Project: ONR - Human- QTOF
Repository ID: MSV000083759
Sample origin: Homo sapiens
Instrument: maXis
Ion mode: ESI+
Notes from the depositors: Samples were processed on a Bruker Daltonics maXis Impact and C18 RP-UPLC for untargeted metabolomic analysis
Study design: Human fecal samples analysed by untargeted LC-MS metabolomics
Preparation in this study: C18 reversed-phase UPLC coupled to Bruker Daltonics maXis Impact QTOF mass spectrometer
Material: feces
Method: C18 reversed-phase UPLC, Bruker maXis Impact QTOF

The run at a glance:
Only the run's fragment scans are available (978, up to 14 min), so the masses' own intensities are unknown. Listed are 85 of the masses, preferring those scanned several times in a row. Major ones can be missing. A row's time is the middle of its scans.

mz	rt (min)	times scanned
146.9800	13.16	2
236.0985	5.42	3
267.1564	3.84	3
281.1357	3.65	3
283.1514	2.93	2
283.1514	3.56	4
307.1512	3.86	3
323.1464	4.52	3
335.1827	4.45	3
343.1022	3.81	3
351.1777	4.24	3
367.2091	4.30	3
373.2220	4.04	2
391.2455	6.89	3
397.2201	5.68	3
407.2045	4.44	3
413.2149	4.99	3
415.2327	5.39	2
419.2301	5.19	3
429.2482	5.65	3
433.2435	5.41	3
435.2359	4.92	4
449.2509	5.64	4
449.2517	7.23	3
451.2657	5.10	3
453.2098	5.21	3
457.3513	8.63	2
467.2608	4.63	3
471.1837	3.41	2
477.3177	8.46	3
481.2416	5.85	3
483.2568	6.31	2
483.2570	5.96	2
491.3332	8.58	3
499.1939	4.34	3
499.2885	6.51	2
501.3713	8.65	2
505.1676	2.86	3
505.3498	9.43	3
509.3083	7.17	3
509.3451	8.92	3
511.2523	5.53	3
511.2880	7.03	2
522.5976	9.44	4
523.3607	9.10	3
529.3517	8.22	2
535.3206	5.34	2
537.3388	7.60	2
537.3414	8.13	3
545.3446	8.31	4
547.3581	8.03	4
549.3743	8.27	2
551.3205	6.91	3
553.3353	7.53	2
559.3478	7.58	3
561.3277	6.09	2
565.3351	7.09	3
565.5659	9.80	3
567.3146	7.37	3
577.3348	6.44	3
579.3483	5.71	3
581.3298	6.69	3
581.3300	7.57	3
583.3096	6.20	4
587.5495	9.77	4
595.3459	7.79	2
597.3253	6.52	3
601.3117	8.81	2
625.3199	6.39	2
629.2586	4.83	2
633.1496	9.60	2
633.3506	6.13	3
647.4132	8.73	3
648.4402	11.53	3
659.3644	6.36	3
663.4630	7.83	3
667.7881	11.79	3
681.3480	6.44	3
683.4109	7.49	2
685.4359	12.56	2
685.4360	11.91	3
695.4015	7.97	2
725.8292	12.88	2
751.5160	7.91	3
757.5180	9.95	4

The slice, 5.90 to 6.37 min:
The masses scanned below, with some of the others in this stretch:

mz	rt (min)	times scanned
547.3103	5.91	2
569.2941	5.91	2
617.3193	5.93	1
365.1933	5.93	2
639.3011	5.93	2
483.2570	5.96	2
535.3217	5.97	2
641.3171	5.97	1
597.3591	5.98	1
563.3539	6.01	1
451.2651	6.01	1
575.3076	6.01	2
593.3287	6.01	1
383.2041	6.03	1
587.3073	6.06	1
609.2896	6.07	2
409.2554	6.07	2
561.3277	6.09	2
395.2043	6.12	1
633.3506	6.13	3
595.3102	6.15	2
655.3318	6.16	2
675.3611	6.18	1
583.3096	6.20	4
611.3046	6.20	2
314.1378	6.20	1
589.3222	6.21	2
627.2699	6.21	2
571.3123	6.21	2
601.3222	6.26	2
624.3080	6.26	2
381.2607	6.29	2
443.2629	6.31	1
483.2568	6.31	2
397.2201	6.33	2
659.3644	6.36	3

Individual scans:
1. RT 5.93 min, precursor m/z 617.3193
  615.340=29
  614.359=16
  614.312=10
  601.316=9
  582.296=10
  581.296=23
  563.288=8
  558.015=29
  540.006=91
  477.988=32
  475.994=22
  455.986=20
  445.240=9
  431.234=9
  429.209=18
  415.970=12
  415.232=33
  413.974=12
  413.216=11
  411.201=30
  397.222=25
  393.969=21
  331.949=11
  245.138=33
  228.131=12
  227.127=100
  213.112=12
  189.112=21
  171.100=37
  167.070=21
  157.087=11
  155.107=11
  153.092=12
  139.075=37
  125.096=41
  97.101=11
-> Losses from the precursor: 2 H2O to 581.296. Low-mass fragments fit 157.087 C8H13O3+, 97.101 C7H13+.

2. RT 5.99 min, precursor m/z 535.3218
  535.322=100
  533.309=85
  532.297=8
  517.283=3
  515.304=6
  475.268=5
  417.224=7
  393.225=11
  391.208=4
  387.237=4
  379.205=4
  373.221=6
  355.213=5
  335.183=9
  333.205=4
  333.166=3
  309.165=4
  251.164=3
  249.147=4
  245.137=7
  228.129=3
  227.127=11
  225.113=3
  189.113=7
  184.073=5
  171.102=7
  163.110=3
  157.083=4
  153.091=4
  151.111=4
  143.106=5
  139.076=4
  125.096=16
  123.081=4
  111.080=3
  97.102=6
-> Tentative formulas, best first: C25H47N2O10+ 0.08. Low-mass fragments fit 97.102 C7H13+.

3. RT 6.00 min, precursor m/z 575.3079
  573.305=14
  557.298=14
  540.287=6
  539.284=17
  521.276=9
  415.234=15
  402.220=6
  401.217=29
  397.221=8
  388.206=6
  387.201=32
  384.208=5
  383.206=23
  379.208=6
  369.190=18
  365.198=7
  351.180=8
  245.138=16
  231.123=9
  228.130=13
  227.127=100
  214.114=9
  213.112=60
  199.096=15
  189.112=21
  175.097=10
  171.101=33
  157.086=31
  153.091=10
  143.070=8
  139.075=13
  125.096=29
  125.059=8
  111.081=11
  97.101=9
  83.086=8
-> Best ion formula, uncertain: C28H47O12+.
Peak assignments: 557.298 C28H45O11+ loss of H2O | 539.284 C28H43O10+ loss of 2 H2O | 521.276 C28H41O9+ loss of 3 H2O | 415.234 C21H35O8+ loss of C7H12O4 | 401.217 C20H33O8+ loss of C8H14O4 | 397.221 C21H33O7+ loss of C7H14O5 | 387.201 C19H31O8+ loss of C9H16O4 | 383.206 C20H31O7+ loss of C8H16O5 | 369.190 C19H29O7+ | 365.198 C20H29O6+ | 351.180 C19H27O6+ | 245.138 C12H21O5+ | 231.123 C11H19O5+ | 227.127 C12H19O4+ | 213.112 C11H17O4+ | 199.096 C10H15O4+ | 189.112 C9H17O4+ | 175.097 C8H15O4+ | 171.101 C9H15O3+ | 157.086 C8H13O3+ | 153.091 C9H13O2+ | 143.070 C7H11O3+ | 139.075 C8H11O2+ | 125.059 C7H9O2+ | 111.081 C7H11O+ | 97.101 C7H13+ | 83.086 C6H11+

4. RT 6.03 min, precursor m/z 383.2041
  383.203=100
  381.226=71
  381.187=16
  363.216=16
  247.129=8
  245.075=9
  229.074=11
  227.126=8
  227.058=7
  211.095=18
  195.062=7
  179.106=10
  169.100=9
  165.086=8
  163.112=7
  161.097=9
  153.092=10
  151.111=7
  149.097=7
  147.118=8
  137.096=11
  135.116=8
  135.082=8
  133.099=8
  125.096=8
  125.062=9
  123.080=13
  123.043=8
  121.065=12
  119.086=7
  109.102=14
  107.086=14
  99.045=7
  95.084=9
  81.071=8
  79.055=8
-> Best ion formula, uncertain: C20H31O7+. This spectrum alone may not be enough to confirm it.

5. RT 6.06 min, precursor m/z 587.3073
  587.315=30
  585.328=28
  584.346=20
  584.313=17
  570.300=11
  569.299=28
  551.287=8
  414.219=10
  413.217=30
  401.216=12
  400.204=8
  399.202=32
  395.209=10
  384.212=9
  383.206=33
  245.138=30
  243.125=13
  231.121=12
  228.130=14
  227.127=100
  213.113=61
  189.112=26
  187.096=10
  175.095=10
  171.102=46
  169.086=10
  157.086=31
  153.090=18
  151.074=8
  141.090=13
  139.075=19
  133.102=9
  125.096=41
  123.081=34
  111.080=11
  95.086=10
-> Tentative formulas, best first: C30H43N4O8+ 0.12. Losses from the precursor: H2O to 569.299. Low-mass fragments fit 133.102 C10H13+, 95.086 C7H11+.

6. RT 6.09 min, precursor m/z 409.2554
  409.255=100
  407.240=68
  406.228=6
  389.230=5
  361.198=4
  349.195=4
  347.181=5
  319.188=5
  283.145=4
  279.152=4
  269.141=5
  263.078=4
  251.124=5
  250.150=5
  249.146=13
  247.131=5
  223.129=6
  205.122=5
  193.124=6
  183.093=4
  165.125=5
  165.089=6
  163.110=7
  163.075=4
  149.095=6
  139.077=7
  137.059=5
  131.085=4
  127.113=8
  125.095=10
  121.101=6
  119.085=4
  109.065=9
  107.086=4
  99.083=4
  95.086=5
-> Best ion formula, uncertain: C21H38NaO6+. This scan alone may not settle the call.

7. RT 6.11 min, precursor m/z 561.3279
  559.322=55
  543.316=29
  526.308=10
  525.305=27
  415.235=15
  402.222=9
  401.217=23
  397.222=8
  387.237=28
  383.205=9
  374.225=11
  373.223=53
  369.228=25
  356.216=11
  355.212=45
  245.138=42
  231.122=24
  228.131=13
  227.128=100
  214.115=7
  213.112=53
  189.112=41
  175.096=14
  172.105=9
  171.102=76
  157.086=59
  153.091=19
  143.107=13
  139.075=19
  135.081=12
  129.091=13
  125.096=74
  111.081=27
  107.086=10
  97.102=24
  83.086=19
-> Best ion formula, uncertain: C28H49O11+.
Peak assignments: 543.316 C28H47O10+ loss of H2O | 525.305 C28H45O9+ loss of 2 H2O | 415.235 C21H35O8+ loss of C7H14O3 | 401.217 C20H33O8+ loss of C8H16O3 | 397.222 C21H33O7+ loss of C7H16O4 | 387.237 C20H35O7+ loss of C8H14O4 | 383.205 C20H31O7+ loss of C8H18O4 | 373.223 C19H33O7+ loss of C9H16O4 | 369.228 C20H33O6+ loss of C8H16O5 | 355.212 C19H31O6+ | 245.138 C12H21O5+ | 231.122 C11H19O5+ | 227.128 C12H19O4+ | 213.112 C11H17O4+ | 189.112 C9H17O4+ | 175.096 C8H15O4+ | 171.102 C9H15O3+ | 157.086 C8H13O3+ | 153.091 C9H13O2+ | 143.107 C8H15O2+ | 139.075 C8H11O2+ | 135.081 C9H11O+ | 129.091 C7H13O2+ | 111.081 C7H11O+ | 107.086 C8H11+ | 97.102 C7H13+ | 83.086 C6H11+

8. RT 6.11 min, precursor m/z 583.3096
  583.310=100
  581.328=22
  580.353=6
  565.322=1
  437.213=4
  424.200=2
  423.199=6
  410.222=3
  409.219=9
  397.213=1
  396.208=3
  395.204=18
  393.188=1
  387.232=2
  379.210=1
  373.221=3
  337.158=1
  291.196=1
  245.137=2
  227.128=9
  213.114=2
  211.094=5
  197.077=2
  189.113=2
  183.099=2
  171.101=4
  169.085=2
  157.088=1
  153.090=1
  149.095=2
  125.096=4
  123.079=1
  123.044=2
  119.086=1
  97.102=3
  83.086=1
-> Composition C28H48NaO11+; not identified further. This scan alone may not settle the call. Confidence 0.90.
Peak assignments: 583.310 C28H48NaO11+ (precursor) | 437.213 C21H34NaO8+ loss of C7H14O3 | 423.199 C20H32NaO8+ loss of C8H16O3 | 393.188 C19H30NaO7+ loss of C9H18O4 | 291.196 C18H27O3+ | 227.128 C12H19O4+ | 213.114 C11H17O4+ | 211.094 C9H16NaO4+ | 197.077 C8H14NaO4+ | 189.113 C9H17O4+ | 183.099 C8H16NaO3+ | 171.101 C9H15O3+ | 169.085 C9H13O3+ | 153.090 C9H13O2+ | 149.095 C8H14NaO+ | 123.079 C6H12NaO+ | 123.044 C7H7O2+ | 119.086 C9H11+ | 97.102 C7H13+ | 83.086 C6H11+

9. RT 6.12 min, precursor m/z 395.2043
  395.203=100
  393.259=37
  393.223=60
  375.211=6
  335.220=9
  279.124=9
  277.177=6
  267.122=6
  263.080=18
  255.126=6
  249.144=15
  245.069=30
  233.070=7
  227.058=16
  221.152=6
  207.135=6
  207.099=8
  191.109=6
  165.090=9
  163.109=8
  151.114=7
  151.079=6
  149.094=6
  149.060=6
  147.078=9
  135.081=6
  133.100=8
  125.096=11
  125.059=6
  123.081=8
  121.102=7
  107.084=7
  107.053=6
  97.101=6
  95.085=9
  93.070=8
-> Low-mass fragments fit 135.081 C9H11O+, 123.081 C8H11O+, 121.102 C9H13+, 97.101 C7H13+, 95.085 C7H11+, 93.070 C7H9+.

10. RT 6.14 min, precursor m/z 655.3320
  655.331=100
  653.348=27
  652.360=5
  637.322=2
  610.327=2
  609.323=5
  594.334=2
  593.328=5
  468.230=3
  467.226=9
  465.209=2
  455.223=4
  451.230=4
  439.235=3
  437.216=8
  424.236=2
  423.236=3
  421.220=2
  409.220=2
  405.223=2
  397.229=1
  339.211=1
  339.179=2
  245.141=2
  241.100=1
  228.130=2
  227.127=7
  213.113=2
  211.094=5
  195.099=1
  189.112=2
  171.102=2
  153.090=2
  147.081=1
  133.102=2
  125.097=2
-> Best ion formula, uncertain: C31H52NaO13+. Confidence 0.56.
Peak assignments: 655.331 C31H52NaO13+ (precursor) | 637.322 C31H50NaO12+ loss of H2O | 609.323 C30H50NaO11+ loss of CH2O2 | 593.328 C30H50NaO10+ loss of CH2O3 | 465.209 C22H34NaO9+ loss of C9H18O4 | 455.223 C21H36NaO9+ | 439.235 C23H35O8+ | 405.223 C21H34NaO6+ | 339.211 C26H27+ | 213.113 C11H17O4+ | 211.094 C9H16NaO4+ | 195.099 C9H16NaO3+ | 189.112 C9H17O4+ | 171.102 C9H15O3+ | 153.090 C9H13O2+ | 147.081 C10H11O+ | 133.102 C10H13+

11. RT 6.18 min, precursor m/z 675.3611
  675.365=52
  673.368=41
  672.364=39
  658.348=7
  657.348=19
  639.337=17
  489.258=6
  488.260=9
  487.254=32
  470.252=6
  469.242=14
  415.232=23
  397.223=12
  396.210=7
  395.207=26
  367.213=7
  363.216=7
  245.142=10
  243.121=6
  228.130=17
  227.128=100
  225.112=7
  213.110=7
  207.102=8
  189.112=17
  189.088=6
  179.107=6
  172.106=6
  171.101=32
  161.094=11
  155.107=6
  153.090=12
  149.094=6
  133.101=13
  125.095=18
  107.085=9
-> Losses from the precursor: H2O to 657.348, 2 H2O to 639.337. Low-mass fragments fit 133.101 C10H13+, 107.085 C8H11+.

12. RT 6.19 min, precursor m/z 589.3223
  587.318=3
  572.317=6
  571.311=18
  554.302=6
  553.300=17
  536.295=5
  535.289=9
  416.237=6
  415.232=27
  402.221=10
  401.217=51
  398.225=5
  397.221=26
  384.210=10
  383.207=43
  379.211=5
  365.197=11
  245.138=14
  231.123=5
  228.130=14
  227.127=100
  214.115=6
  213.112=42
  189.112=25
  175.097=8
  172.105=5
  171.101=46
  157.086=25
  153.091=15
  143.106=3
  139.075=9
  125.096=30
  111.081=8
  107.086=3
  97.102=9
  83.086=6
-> Best ion formula, uncertain: C29H49O12+.
Peak assignments: 571.311 C29H47O11+ loss of H2O | 553.300 C29H45O10+ loss of 2 H2O | 535.289 C29H43O9+ loss of 3 H2O | 415.232 C21H35O8+ loss of C8H14O4 | 401.217 C20H33O8+ loss of C9H16O4 | 397.221 C21H33O7+ loss of C8H16O5 | 383.207 C20H31O7+ | 379.211 C21H31O6+ | 365.197 C20H29O6+ | 245.138 C12H21O5+ | 231.123 C11H19O5+ | 227.127 C12H19O4+ | 213.112 C11H17O4+ | 189.112 C9H17O4+ | 175.097 C8H15O4+ | 171.101 C9H15O3+ | 157.086 C8H13O3+ | 153.091 C9H13O2+ | 139.075 C8H11O2+ | 111.081 C7H11O+ | 97.102 C7H13+ | 83.086 C6H11+

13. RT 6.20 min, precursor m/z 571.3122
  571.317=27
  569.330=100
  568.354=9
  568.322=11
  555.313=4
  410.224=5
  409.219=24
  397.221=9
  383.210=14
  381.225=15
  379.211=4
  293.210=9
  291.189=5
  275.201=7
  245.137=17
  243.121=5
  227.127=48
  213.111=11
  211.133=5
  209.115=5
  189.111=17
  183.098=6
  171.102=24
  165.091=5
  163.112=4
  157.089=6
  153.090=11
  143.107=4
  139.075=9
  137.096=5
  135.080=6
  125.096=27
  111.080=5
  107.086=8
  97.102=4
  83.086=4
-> Composition C29H47O11+; not identified further. Another ion of the same compound would help confirm this. Confidence 0.95.
Peak assignments: 571.317 C29H47O11+ (precursor) | 409.219 C22H33O7+ loss of C7H14O4 | 397.221 C21H33O7+ loss of C8H14O4 | 381.225 C21H33O6+ loss of C8H14O5 | 379.211 C21H31O6+ loss of C8H16O5 | 293.210 C18H29O3+ | 275.201 C18H27O2+ | 245.137 C12H21O5+ | 243.121 C12H19O5+ | 227.127 C12H19O4+ | 213.111 C11H17O4+ | 211.133 C12H19O3+ | 189.111 C9H17O4+ | 171.102 C9H15O3+ | 165.091 C10H13O2+ | 163.112 C11H15O+ | 153.090 C9H13O2+ | 143.107 C8H15O2+ | 139.075 C8H11O2+ | 137.096 C9H13O+ | 135.080 C9H11O+ | 111.080 C7H11O+ | 107.086 C8H11+ | 97.102 C7H13+ | 83.086 C6H11+

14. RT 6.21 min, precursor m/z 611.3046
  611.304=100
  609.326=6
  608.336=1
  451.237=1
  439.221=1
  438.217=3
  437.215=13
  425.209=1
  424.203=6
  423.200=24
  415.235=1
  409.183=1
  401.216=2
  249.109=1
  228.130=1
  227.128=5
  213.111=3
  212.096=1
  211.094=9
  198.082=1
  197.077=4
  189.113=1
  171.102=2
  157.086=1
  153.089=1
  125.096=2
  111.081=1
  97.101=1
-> Best ion formula, uncertain: C29H48NaO12+.
Peak assignments: 611.304 C29H48NaO12+ (precursor) | 249.109 C12H18NaO4+ | 227.128 C12H19O4+ | 211.094 C9H16NaO4+ | 197.077 C8H14NaO4+ | 189.113 C9H17O4+ | 171.102 C9H15O3+ | 157.086 C8H13O3+

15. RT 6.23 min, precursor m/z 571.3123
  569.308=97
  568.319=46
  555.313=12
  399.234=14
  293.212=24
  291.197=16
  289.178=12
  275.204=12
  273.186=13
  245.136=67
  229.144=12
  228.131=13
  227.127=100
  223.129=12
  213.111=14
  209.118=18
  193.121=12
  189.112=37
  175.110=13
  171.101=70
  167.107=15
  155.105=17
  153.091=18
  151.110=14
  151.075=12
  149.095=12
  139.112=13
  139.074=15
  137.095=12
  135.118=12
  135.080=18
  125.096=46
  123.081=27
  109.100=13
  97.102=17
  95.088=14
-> Best ion formula, uncertain: C29H47O11+.
Peak assignments: 293.212 C18H29O3+ | 291.197 C18H27O3+ | 289.178 C18H25O3+ | 273.186 C18H25O2+ | 229.144 C12H21O4+ | 227.127 C12H19O4+ | 213.111 C11H17O4+ | 209.118 C12H17O3+ | 193.121 C12H17O2+ | 189.112 C9H17O4+ | 171.101 C9H15O3+ | 167.107 C10H15O2+ | 153.091 C9H13O2+ | 151.075 C9H11O2+ | 149.095 C10H13O+ | 139.112 C9H15O+ | 137.095 C9H13O+ | 135.118 C10H15+ | 135.080 C9H11O+ | 123.081 C8H11O+ | 97.102 C7H13+

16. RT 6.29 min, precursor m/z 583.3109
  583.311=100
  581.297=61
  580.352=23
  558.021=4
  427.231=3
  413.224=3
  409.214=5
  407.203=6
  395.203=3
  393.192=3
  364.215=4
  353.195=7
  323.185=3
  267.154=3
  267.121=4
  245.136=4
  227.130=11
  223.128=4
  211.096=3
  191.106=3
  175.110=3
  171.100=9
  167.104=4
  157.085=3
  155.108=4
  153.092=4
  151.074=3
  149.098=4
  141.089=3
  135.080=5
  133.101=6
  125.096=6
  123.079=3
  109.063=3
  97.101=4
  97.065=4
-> Low-mass fragments fit 133.101 C10H13+, 97.101 C7H13+.

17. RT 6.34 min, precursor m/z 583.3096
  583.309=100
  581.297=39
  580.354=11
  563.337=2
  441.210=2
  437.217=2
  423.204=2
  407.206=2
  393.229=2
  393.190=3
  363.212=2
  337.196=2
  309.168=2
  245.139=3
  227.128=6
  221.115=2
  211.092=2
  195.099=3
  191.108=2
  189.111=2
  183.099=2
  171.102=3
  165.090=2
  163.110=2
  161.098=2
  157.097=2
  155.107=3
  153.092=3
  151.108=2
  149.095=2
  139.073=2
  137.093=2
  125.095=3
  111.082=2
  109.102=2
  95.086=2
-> Low-mass fragments fit 95.086 C7H11+.

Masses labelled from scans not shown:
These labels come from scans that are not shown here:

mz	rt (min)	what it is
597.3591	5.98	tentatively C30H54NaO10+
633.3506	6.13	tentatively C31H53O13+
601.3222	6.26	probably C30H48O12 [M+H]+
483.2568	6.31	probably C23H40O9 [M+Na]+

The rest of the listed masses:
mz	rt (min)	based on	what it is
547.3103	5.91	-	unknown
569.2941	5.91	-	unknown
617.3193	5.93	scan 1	unknown
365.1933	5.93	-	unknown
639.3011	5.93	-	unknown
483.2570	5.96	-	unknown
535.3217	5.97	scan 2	unknown
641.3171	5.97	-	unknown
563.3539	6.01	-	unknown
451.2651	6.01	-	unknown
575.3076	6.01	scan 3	tentatively C28H47O12+
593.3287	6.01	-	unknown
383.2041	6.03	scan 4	tentatively C20H31O7+
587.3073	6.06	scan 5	unknown
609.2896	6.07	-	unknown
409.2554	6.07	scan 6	tentatively C21H38NaO6+
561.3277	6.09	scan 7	tentatively C28H49O11+
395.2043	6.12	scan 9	unknown
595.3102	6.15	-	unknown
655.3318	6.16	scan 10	tentatively C31H52NaO13+
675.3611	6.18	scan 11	unknown
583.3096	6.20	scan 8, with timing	probably C28H48NaO11+, though it may just be [M+H-H2O]+ of the molecule that gives 601.3222 (C30H48O12)
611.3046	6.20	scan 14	tentatively C29H48NaO12+
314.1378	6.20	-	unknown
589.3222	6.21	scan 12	tentatively C29H49O12+
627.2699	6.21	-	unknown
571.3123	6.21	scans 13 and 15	probably C29H47O11+
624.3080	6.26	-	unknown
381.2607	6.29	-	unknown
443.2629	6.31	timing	probably [M+H-H2O]+ of the molecule that gives 483.2568 (C23H40O9)
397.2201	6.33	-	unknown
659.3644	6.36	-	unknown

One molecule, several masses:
- At 6.31 min, 2 masses probably come from one molecule, C23H40O9: 483.2568 [M+Na]+ and 443.2629 [M+H-H2O]+.